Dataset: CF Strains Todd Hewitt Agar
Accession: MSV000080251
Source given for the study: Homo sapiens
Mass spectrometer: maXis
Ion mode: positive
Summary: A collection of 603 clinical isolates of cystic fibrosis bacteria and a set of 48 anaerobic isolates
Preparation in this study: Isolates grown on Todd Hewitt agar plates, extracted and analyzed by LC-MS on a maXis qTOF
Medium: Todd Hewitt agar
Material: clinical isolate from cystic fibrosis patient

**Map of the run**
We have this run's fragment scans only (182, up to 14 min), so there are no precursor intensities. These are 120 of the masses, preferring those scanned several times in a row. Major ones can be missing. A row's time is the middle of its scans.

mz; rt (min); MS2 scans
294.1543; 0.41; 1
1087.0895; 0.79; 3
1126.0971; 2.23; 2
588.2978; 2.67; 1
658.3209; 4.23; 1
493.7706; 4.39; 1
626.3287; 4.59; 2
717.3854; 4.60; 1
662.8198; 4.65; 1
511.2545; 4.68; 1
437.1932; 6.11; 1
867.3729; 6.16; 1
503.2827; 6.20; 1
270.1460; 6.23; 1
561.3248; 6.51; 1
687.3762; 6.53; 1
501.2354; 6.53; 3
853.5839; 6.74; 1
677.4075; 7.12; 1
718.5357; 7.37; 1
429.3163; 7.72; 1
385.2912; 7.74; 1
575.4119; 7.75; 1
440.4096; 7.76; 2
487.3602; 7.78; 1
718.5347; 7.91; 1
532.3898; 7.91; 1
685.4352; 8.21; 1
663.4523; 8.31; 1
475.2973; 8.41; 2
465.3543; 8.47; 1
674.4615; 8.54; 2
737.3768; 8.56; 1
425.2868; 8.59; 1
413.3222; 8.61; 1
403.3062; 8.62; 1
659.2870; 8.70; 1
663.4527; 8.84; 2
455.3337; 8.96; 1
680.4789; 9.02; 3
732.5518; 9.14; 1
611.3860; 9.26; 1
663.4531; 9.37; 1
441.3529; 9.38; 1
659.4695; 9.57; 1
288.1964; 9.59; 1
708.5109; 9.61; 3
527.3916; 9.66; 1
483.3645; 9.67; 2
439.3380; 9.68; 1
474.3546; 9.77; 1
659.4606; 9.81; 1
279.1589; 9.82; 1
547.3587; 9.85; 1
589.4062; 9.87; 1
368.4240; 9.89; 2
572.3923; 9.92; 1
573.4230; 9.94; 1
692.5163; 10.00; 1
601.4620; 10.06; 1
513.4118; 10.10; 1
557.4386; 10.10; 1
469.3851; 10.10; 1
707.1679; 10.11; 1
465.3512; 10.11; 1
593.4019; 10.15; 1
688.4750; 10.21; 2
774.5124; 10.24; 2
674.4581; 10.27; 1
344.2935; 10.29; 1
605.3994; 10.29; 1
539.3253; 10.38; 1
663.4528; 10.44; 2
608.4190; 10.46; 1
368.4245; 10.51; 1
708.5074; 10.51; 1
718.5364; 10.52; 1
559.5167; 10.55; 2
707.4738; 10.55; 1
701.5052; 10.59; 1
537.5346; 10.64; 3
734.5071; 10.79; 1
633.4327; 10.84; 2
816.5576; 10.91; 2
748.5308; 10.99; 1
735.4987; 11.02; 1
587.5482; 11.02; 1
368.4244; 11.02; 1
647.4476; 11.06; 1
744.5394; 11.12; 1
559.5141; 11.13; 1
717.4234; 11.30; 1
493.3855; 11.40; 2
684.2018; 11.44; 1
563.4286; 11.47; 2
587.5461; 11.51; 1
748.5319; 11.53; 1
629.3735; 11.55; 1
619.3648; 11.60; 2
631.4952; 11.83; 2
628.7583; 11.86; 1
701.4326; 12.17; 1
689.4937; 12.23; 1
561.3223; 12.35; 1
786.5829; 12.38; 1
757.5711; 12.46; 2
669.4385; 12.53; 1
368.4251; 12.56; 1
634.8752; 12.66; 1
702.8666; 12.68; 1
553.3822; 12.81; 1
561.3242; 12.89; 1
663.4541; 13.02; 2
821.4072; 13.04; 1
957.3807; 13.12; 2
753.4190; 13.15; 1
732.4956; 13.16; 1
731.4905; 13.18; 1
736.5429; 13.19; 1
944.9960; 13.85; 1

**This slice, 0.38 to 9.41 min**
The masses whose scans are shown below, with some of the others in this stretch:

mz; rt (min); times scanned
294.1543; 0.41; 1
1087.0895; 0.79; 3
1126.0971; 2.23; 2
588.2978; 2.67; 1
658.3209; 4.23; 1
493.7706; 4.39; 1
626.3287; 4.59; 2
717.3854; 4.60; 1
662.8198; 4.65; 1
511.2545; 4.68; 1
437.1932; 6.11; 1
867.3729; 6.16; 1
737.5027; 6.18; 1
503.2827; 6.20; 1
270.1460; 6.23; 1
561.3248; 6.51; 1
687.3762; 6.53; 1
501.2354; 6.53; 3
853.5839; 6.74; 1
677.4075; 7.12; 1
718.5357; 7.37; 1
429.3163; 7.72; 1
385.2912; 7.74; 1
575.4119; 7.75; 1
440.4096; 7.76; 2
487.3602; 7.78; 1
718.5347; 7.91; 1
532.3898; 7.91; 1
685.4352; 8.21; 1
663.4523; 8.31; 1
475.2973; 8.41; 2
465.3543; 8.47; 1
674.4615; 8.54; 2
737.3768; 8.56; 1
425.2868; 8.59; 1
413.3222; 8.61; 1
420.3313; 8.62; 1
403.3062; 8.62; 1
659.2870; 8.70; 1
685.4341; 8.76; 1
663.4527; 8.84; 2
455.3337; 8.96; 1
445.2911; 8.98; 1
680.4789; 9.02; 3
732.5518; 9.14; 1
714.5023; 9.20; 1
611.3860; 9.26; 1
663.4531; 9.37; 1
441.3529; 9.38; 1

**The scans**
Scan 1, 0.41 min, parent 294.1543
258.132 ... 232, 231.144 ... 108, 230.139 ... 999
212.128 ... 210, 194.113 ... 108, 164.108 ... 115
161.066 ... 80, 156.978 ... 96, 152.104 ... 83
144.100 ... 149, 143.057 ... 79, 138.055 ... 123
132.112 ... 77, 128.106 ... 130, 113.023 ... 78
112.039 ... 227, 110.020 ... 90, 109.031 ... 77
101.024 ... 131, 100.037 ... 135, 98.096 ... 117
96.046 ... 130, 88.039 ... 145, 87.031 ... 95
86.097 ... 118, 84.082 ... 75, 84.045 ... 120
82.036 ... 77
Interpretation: Likely formula C12H23NO7 ([M+H]+, ion C12H24NO7+). (p = 0.91).
Candidates for C12H23NO7 [M+H]+, with the chance of each: CC(C)(C)C(N)C(=O)OCC(=O)C(O)C(O)C(O)CO: 0.43; none of these: 0.57
Peak formulas, by exact mass: 258.132 C12H20NO5+ loss of 2 H2O; 230.139 C11H20NO4+ loss of CH2O2 + H2O; 212.128 C11H18NO3+; 164.108 C10H14NO+; 144.100 C7H14NO2+ loss of C5H10O5; 138.055 C7H8NO2+; 128.106 C7H14NO+ loss of C5H10O6; 113.023 C5H5O3+; 112.039 C5H6NO2+; 101.024 C4H5O3+ loss of C8H19NO4; 98.096 C6H12N+ loss of C6H12O7; 88.039 C3H6NO2+; 86.097 C5H12N+; 84.082 C5H10N+; 84.045 C4H6NO+

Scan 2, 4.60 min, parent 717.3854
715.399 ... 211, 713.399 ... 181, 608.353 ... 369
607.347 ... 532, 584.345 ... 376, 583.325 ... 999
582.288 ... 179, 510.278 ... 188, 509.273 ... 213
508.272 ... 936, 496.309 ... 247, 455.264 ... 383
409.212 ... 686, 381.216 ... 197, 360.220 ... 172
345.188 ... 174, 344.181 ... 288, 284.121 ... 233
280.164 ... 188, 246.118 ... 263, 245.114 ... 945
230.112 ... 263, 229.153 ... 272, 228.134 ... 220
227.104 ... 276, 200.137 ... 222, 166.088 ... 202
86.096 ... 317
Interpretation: By mass alone: 86.096 C5H12N+.

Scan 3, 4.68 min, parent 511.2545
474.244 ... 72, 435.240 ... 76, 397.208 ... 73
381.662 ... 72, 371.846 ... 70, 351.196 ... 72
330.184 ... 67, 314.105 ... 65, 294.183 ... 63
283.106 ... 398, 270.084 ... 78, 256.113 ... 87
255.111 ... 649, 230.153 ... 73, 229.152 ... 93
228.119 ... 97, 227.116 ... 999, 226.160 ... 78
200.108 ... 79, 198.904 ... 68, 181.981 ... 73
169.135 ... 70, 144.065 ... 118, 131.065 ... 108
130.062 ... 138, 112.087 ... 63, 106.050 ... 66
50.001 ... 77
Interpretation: Likely formula C27H34N4O6 ([M+H]+, ion C27H35N4O6+). This scan alone may not settle the call. (p = 0.89).
Peak formulas, by exact mass: 435.240 C25H31N4O3+ loss of C2H4O3; 351.196 C23H27O3+ loss of C4H8N4O3; 330.184 C23H24NO+ loss of C4H11N3O5; 294.183 C20H24NO+; 283.106 C16H15N2O3+; 255.111 C15H15N2O2+; 230.153 C15H20NO+; 229.152 C11H21N2O3+; 227.116 C14H15N2O+; 144.065 C6H10NO3+; 130.062 C4H8N3O2+; 112.087 C5H10N3+; 106.050 C3H8NO3+; 50.001 C3N+

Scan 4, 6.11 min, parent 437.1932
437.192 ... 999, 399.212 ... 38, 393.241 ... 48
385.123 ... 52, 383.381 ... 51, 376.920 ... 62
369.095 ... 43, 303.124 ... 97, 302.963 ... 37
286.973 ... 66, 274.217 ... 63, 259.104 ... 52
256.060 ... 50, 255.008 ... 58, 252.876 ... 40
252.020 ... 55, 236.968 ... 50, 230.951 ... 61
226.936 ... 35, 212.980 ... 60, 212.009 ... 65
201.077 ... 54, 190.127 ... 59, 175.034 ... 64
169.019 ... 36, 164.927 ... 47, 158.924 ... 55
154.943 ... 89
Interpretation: Ion formula C24H30NaO6+; adduct and structure open. This ion alone may not settle the call.

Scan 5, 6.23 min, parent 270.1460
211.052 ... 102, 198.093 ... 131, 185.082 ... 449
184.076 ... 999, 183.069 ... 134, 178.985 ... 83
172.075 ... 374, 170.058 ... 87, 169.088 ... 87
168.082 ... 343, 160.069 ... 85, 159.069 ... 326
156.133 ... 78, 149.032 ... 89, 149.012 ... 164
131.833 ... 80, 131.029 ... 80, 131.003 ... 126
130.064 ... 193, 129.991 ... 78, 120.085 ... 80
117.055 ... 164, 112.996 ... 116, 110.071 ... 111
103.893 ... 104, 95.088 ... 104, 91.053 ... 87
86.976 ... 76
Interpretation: Ranked ion formulas (unconfirmed): C12H20N3O4+ 0.23.

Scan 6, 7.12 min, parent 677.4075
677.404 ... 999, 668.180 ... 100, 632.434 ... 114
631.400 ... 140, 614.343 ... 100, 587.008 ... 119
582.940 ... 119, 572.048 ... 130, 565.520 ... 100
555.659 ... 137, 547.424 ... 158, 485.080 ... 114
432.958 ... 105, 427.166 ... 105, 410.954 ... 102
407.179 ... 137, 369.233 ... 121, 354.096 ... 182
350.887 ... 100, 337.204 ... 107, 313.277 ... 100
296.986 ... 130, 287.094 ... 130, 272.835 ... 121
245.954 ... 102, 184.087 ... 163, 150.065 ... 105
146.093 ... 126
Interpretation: Best ion formula, uncertain: C34H61O13+. This scan alone may not settle the call.

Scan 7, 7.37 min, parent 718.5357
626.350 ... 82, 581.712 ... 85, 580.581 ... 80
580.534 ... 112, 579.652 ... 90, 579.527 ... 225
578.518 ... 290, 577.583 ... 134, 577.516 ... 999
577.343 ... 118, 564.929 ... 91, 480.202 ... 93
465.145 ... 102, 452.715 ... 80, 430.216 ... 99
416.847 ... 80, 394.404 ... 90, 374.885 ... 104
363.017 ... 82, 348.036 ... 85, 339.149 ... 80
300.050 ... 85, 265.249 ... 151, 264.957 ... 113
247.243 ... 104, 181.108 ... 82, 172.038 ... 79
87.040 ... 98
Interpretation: Lipid: PE 34:1 (C39H76NO8P, [M+H]+). Sum composition; the individual chains are not resolved.
Peak formulas, by exact mass: 577.516 C37H69O4+ loss of C2H8NO4P; 394.404 C26H52NO+; 247.243 C18H31+; 181.108 C7H17O5+; 172.038 C10H6NO2+

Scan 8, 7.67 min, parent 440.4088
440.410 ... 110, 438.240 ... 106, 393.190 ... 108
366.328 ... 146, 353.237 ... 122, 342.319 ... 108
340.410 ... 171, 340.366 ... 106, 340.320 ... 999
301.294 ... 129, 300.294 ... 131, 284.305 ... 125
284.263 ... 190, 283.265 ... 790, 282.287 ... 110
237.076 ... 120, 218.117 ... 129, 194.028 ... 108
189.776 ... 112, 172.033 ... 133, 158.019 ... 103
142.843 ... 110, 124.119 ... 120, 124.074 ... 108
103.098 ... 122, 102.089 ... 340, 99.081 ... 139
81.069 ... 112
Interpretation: Best ion formula, uncertain: C27H54NO3+.

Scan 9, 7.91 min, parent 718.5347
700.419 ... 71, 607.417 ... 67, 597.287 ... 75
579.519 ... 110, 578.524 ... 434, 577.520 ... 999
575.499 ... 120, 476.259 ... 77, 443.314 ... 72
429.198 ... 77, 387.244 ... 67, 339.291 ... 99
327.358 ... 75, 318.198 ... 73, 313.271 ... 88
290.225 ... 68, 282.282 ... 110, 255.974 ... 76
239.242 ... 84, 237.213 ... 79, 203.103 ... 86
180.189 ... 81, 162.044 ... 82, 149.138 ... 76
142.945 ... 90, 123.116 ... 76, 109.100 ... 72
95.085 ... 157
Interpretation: Fragments are those of a phosphatidylethanolamine. Mass fits PE 34:1, C39H76NO8P, as [M+H]+. Sum composition; the individual chains are not resolved.
Peak formulas, by exact mass: 577.520 C37H69O4+ loss of C2H8NO4P; 575.499 C37H67O4+; 327.358 C22H47O+; 313.271 C19H37O3+; 123.116 C9H15+; 109.100 C8H13+; 95.085 C7H11+

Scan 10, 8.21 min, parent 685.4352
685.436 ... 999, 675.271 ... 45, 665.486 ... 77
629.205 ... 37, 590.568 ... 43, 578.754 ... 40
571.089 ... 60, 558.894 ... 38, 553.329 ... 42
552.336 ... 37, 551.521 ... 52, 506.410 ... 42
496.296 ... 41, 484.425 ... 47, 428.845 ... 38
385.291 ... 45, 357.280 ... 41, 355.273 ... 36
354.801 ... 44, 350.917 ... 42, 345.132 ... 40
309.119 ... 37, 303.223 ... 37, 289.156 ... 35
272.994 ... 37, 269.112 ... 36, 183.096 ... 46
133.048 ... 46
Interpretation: Ion formula C42H63NaO4P+; adduct and structure open. This ion alone may not settle the call.

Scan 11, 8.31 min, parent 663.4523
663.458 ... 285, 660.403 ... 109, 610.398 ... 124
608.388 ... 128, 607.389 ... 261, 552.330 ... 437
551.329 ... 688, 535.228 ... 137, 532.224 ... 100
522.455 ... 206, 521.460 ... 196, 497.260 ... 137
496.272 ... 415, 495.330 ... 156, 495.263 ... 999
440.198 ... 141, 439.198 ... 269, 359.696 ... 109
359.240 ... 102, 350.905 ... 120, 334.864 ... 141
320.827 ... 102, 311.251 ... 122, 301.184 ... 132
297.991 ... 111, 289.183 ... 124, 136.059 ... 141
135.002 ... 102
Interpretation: Tentatively Tris(2,4-di-tert-butylphenyl)phosphate, CC(C)(C)c1ccc(OP(=O)(Oc2ccc(C(C)(C)C)cc2C(C)(C)C)Oc2ccc(C(C)(C)C)cc2C(C)(C)C)c(C(C)(C)C)c1 or a related isomer (C42H63O4P, [M+H]+).

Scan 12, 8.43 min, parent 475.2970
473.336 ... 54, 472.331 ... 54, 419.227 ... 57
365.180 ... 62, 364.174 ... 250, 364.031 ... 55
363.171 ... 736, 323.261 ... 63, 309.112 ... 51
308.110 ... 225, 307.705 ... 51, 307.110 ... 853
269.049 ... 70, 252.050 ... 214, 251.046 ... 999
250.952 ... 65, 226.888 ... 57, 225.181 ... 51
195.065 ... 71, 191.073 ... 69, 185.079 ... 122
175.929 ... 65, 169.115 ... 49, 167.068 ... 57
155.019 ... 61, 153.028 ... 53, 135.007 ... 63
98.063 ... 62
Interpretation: Likely formula C28H43O4P ([M+H]+, ion C28H44O4P+). This scan alone may not settle the call. (p = 0.72).
Candidates for C28H43O4P [M+H]+, with the chance of each: CC(C)(C)CC(C)(C)c1ccc(OP(=O)(O)Oc2ccc(C(C)(C)CC(C)(C)C)cc2)cc1: 0.24; bis(4-octylphenyl) hydrogen phosphate, CCCCCCCCc1ccc(OP(=O)(O)Oc2ccc(CCCCCCCC)cc2)cc1: 0.03; bis(2,4-ditert-butylphenyl) hydrogen phosphate, CC(C)(C)c1ccc(OP(=O)(O)Oc2ccc(C(C)(C)C)cc2C(C)(C)C)c(C(C)(C)C)c1: 0.03; none of these: 0.70
Peak formulas, by exact mass: 363.171 C20H28O4P+ loss of C8H16; 307.110 C16H20O4P+ loss of C12H24; 251.046 C12H12O4P+

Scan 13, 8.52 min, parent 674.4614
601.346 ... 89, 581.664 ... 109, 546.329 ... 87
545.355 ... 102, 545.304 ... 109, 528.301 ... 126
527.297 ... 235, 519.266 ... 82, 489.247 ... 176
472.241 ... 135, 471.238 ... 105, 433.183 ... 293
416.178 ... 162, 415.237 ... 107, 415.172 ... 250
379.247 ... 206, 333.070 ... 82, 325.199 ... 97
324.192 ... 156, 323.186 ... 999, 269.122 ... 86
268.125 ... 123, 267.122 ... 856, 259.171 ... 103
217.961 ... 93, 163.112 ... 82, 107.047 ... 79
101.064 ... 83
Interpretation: Likely CC(C)(C)c1cc(CCC(=O)OCC(CO)(CO)COC(=O)CCc2cc(C(C)(C)C)c(O)c(C(C)(C)C)c2)cc(C(C)(C)C)c1O (C39H60O8, [M+NH4]+). (p = 0.74).
Candidates for C39H60O8 [M+NH4]+, with the chance of each: CC(C)(C)c1cc(CCC(=O)OCC(CO)(CO)COC(=O)CCc2cc(C(C)(C)C)c(O)c(C(C)(C)C)c2)cc(C(C)(C)C)c1O: 0.74; none of these: 0.26
Peak formulas, by exact mass: 489.247 C27H37O8+ loss of C12H27N; 433.183 C23H29O8+; 379.247 C22H35O5+; 325.199 C18H29O5+; 323.186 C18H27O5+; 269.122 C10H21O8+; 267.122 C14H19O5+; 163.112 C11H15O+

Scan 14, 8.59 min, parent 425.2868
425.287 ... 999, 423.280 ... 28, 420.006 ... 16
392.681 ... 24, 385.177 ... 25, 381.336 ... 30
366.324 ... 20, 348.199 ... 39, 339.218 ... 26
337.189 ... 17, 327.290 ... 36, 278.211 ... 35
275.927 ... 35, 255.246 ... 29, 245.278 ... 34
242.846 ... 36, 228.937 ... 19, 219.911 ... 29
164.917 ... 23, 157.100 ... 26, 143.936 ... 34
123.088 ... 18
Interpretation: Best ion formula, uncertain: C22H42NaO6+. This scan alone may not settle the call.

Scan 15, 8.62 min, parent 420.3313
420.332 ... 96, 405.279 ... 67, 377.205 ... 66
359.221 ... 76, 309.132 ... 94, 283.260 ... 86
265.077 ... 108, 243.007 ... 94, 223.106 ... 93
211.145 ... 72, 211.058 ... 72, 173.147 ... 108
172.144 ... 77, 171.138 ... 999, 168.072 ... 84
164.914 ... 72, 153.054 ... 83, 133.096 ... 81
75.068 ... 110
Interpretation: Tentatively Triethylene glycol bis(2-ethylhexanoate), CCCCC(CC)C(=O)OCCOCCOCCOC(=O)C(CC)CCCC or a related isomer (C22H42O6, [M+NH4]+). This scan alone may not settle the call. (p = 0.52).
Peak formulas, by exact mass: 420.332 precursor; 283.260 C18H35O2+ loss of C4H11NO4; 171.138 C10H19O2+; 153.054 C8H9O3+

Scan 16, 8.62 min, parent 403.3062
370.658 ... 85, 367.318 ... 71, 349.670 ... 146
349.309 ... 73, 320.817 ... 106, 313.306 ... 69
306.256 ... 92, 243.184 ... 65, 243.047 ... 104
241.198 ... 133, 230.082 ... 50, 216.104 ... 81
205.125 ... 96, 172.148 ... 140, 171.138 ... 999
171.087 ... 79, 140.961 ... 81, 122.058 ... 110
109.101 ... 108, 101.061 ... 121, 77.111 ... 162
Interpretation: Elutes with scan 15, and the two masses fit one molecule, C22H42O6, as [M+NH4]+ there and [M+H]+ here. Tentatively Triethylene glycol bis(2-ethylhexanoate), CCCCC(CC)C(=O)OCCOCCOCCOC(=O)C(CC)CCCC or a related isomer (C22H42O6, [M+H]+). (p = 0.62).
Candidates for C22H42O6 [M+H]+, with the chance of each: Triethylene glycol bis(2-ethylhexanoate), CCCCC(CC)C(=O)OCCOCCOCCOC(=O)C(CC)CCCC: 0.38; 2-[2-[2-(2-ethylhexanoyloxy)ethoxy]ethoxy]ethyl octanoate, CCCCCCCC(=O)OCCOCCOCCOC(=O)C(CC)CCCC: 0.04; none of these: 0.58
Peak formulas, by exact mass: 171.138 C10H19O2+; 109.101 C8H13+

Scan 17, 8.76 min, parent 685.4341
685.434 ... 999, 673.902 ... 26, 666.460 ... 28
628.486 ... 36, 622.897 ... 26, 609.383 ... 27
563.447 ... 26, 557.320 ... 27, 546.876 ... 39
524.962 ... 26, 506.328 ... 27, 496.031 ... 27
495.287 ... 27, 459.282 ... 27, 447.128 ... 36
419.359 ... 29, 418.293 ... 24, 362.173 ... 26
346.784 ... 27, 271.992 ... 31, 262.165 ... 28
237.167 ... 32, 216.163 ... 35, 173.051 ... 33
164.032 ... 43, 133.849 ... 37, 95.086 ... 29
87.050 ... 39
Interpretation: Ion formula C42H63NaO4P+; adduct and structure open. This ion alone may not settle the call.

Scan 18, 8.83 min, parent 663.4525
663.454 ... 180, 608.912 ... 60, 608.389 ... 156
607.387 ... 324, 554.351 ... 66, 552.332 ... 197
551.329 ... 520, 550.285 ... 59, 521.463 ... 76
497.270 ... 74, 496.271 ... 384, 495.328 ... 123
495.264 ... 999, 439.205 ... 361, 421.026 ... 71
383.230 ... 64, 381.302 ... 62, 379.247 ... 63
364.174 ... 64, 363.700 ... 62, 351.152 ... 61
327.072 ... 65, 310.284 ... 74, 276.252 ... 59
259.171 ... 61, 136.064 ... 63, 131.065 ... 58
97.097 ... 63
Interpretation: [M+H]+ of C42H63O4P; best candidate, uncertain: Tris(2,4-di-tert-butylphenyl)phosphate, CC(C)(C)c1ccc(OP(=O)(Oc2ccc(C(C)(C)C)cc2C(C)(C)C)Oc2ccc(C(C)(C)C)cc2C(C)(C)C)c(C(C)(C)C)c1. (p = 0.54).
Candidates for C42H63O4P [M+H]+, with the chance of each: Tris(2,4-di-tert-butylphenyl)phosphate, CC(C)(C)c1ccc(OP(=O)(Oc2ccc(C(C)(C)C)cc2C(C)(C)C)Oc2ccc(C(C)(C)C)cc2C(C)(C)C)c(C(C)(C)C)c1: 0.54; none of these: 0.46
Peak formulas, by exact mass: 663.454 precursor; 607.387 C38H56O4P+ loss of C4H8; 551.329 C34H48O4P+ loss of C8H16; 495.264 C30H40O4P+ loss of C12H24; 439.205 C26H32O4P+

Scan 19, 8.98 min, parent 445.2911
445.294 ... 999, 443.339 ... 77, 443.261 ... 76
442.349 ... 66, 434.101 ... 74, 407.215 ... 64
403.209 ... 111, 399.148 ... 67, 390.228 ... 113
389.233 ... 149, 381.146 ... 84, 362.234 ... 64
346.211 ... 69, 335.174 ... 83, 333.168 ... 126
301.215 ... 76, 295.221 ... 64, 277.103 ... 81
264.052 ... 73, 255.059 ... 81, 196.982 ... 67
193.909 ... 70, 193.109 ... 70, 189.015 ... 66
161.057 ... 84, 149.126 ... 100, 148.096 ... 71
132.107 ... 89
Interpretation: Best ion formula, uncertain: C25H42NaO5+. This ion alone may not settle the call.

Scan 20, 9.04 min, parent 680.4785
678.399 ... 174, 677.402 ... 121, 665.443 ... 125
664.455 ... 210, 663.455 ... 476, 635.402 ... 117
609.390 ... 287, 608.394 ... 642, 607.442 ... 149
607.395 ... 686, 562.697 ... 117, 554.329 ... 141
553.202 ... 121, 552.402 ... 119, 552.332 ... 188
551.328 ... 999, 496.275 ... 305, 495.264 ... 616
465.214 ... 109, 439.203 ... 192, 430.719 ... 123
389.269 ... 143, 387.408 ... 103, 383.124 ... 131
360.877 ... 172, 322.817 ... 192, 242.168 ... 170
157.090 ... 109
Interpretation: Best ion formula, uncertain: C42H67NO4P+. (p = 0.58).
Peak formulas, by exact mass: 663.455 C42H64O4P+ loss of NH3; 551.328 C34H48O4P+ loss of C8H19N; 495.264 C30H40O4P+ loss of C12H27N; 439.203 C26H32O4P+

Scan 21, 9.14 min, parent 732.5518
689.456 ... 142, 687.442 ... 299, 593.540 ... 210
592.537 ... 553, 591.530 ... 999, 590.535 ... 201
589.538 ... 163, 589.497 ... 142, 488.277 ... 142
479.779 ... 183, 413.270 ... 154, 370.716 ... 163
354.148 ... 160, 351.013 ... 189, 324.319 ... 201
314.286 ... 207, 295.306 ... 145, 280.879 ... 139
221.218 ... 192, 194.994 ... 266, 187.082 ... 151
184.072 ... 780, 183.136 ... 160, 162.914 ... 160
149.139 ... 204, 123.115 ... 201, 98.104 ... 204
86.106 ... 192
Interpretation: Ion formula C40H79NO8P+; adduct and structure open.

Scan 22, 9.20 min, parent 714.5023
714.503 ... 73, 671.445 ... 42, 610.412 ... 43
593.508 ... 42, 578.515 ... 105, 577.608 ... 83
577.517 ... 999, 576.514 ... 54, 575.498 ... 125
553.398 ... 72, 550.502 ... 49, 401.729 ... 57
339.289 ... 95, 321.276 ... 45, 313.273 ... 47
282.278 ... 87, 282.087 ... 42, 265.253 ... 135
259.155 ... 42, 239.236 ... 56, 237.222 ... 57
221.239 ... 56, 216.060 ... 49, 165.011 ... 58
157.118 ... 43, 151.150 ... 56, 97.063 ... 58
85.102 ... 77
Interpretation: Tentatively the lipid PA 36:4 (C39H69O8P, [M+NH4]+). This scan alone may not settle the call. (p = 0.65).
Peak formulas, by exact mass: 714.503 precursor; 578.515 C36H68NO4+ loss of C3H5O4P; 577.517 C37H69O4+ loss of C2H4NO4P; 553.398 C32H58O5P+ loss of C7H15NO3; 339.289 C21H39O3+; 321.276 C21H37O2+; 313.273 C19H37O3+; 282.278 C18H36NO+; 282.087 C13H17NO4P+; 265.253 C18H33O+; 259.155 C13H23O5+; 239.236 C16H31O+; 237.222 C16H29O+; 97.063 C6H9O+; 85.102 C6H13+

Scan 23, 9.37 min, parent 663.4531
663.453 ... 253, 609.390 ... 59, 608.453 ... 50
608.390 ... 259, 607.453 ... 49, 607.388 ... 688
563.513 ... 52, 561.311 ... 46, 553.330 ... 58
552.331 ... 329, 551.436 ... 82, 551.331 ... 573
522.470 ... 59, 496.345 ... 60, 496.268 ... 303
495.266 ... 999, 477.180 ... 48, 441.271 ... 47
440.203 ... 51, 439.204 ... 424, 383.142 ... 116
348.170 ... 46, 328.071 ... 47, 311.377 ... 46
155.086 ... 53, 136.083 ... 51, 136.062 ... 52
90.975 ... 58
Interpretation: [M+H]+ of C42H63O4P. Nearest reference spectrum Tris(2,4-di-tert-butylphenyl)phosphate, CC(C)(C)c1ccc(OP(=O)(Oc2ccc(C(C)(C)C)cc2C(C)(C)C)Oc2ccc(C(C)(C)C)cc2C(C)(C)C)c(C(C)(C)C)c1; the fit is partial, so an isomer is as likely.
Peak formulas, by exact mass: 663.453 precursor; 607.388 C38H56O4P+ loss of C4H8; 551.331 C34H48O4P+ loss of C8H16; 495.266 C30H40O4P+ loss of C12H24; 439.204 C26H32O4P+; 383.142 C22H24O4P+

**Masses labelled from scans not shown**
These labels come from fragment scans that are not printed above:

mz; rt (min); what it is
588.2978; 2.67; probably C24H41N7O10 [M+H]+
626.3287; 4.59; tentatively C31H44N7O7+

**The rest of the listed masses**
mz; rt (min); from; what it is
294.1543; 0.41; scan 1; probably C12H23NO7 [M+H]+
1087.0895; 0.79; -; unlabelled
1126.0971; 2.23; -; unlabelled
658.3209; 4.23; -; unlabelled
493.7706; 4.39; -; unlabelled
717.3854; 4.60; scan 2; unlabelled
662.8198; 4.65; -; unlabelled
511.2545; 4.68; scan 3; probably C27H34N4O6 [M+H]+
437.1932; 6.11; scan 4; probably C24H30NaO6+
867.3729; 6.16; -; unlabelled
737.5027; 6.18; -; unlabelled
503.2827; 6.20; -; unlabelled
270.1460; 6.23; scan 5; unlabelled
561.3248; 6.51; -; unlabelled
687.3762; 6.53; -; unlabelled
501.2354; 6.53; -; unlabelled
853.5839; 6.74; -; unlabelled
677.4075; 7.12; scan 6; tentatively C34H61O13+
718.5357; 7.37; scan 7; PE 34:1, C39H76NO8P [M+H]+
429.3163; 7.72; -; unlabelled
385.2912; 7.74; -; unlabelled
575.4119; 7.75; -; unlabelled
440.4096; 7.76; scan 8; tentatively C27H54NO3+
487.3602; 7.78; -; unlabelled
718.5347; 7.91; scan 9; PE 34:1, C39H76NO8P [M+H]+
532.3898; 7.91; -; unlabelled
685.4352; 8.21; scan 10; probably C42H63NaO4P+
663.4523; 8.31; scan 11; tentatively Tris(2,4-di-tert-butylphenyl)phosphate or an isomer, C42H63O4P [M+H]+, usually a lab contaminant
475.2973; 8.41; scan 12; probably C28H43O4P [M+H]+
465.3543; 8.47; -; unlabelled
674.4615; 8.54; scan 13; likely CC(C)(C)c1cc(CCC(=O)OCC(CO)(CO)COC(=O)CCc2cc(C(C)(C)C)c(O)c(C(C)(C)C)c2)cc(C(C)(C)C)c1O, C39H60O8 [M+NH4]+, usually a lab contaminant
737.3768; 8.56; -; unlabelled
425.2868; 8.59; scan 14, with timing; probably [M+Na]+ of the molecule that gives 403.3062 (tentatively Triethylene glycol bis(2-ethylhexanoate) or an isomer), usually a lab contaminant
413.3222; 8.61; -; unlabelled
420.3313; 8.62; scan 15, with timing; probably [M+NH4]+ of the molecule that gives 403.3062 (tentatively Triethylene glycol bis(2-ethylhexanoate) or an isomer), usually a lab contaminant
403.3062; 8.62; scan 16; tentatively Triethylene glycol bis(2-ethylhexanoate) or an isomer, C22H42O6 [M+H]+, usually a lab contaminant
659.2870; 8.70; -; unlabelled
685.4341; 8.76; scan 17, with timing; probably [M+Na]+ of the molecule that gives 663.4527 (tentatively Tris(2,4-di-tert-butylphenyl)phosphate), usually a lab contaminant
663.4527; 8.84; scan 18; tentatively Tris(2,4-di-tert-butylphenyl)phosphate, C42H63O4P [M+H]+, usually a lab contaminant
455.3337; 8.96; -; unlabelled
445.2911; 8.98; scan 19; tentatively C25H42NaO5+
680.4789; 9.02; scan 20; tentatively C42H67NO4P+
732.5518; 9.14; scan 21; probably C40H79NO8P+
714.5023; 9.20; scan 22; tentatively PA 36:4, C39H69O8P [M+NH4]+
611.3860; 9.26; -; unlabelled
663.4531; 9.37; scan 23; tentatively Tris(2,4-di-tert-butylphenyl)phosphate or an isomer, C42H63O4P [M+H]+, usually a lab contaminant
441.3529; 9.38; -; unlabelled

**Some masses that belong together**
- At 8.62 min, 3 masses probably come from one molecule, tentatively Triethylene glycol bis(2-ethylhexanoate) or an isomer (C22H42O6), usually a lab contaminant: 403.3062 [M+H]+, 425.2868 [M+Na]+ and 420.3313 [M+NH4]+.
- At 8.84 min, 2 masses probably come from one molecule, tentatively Tris(2,4-di-tert-butylphenyl)phosphate (C42H63O4P), usually a lab contaminant: 663.4527 [M+H]+ and 685.4341 [M+Na]+.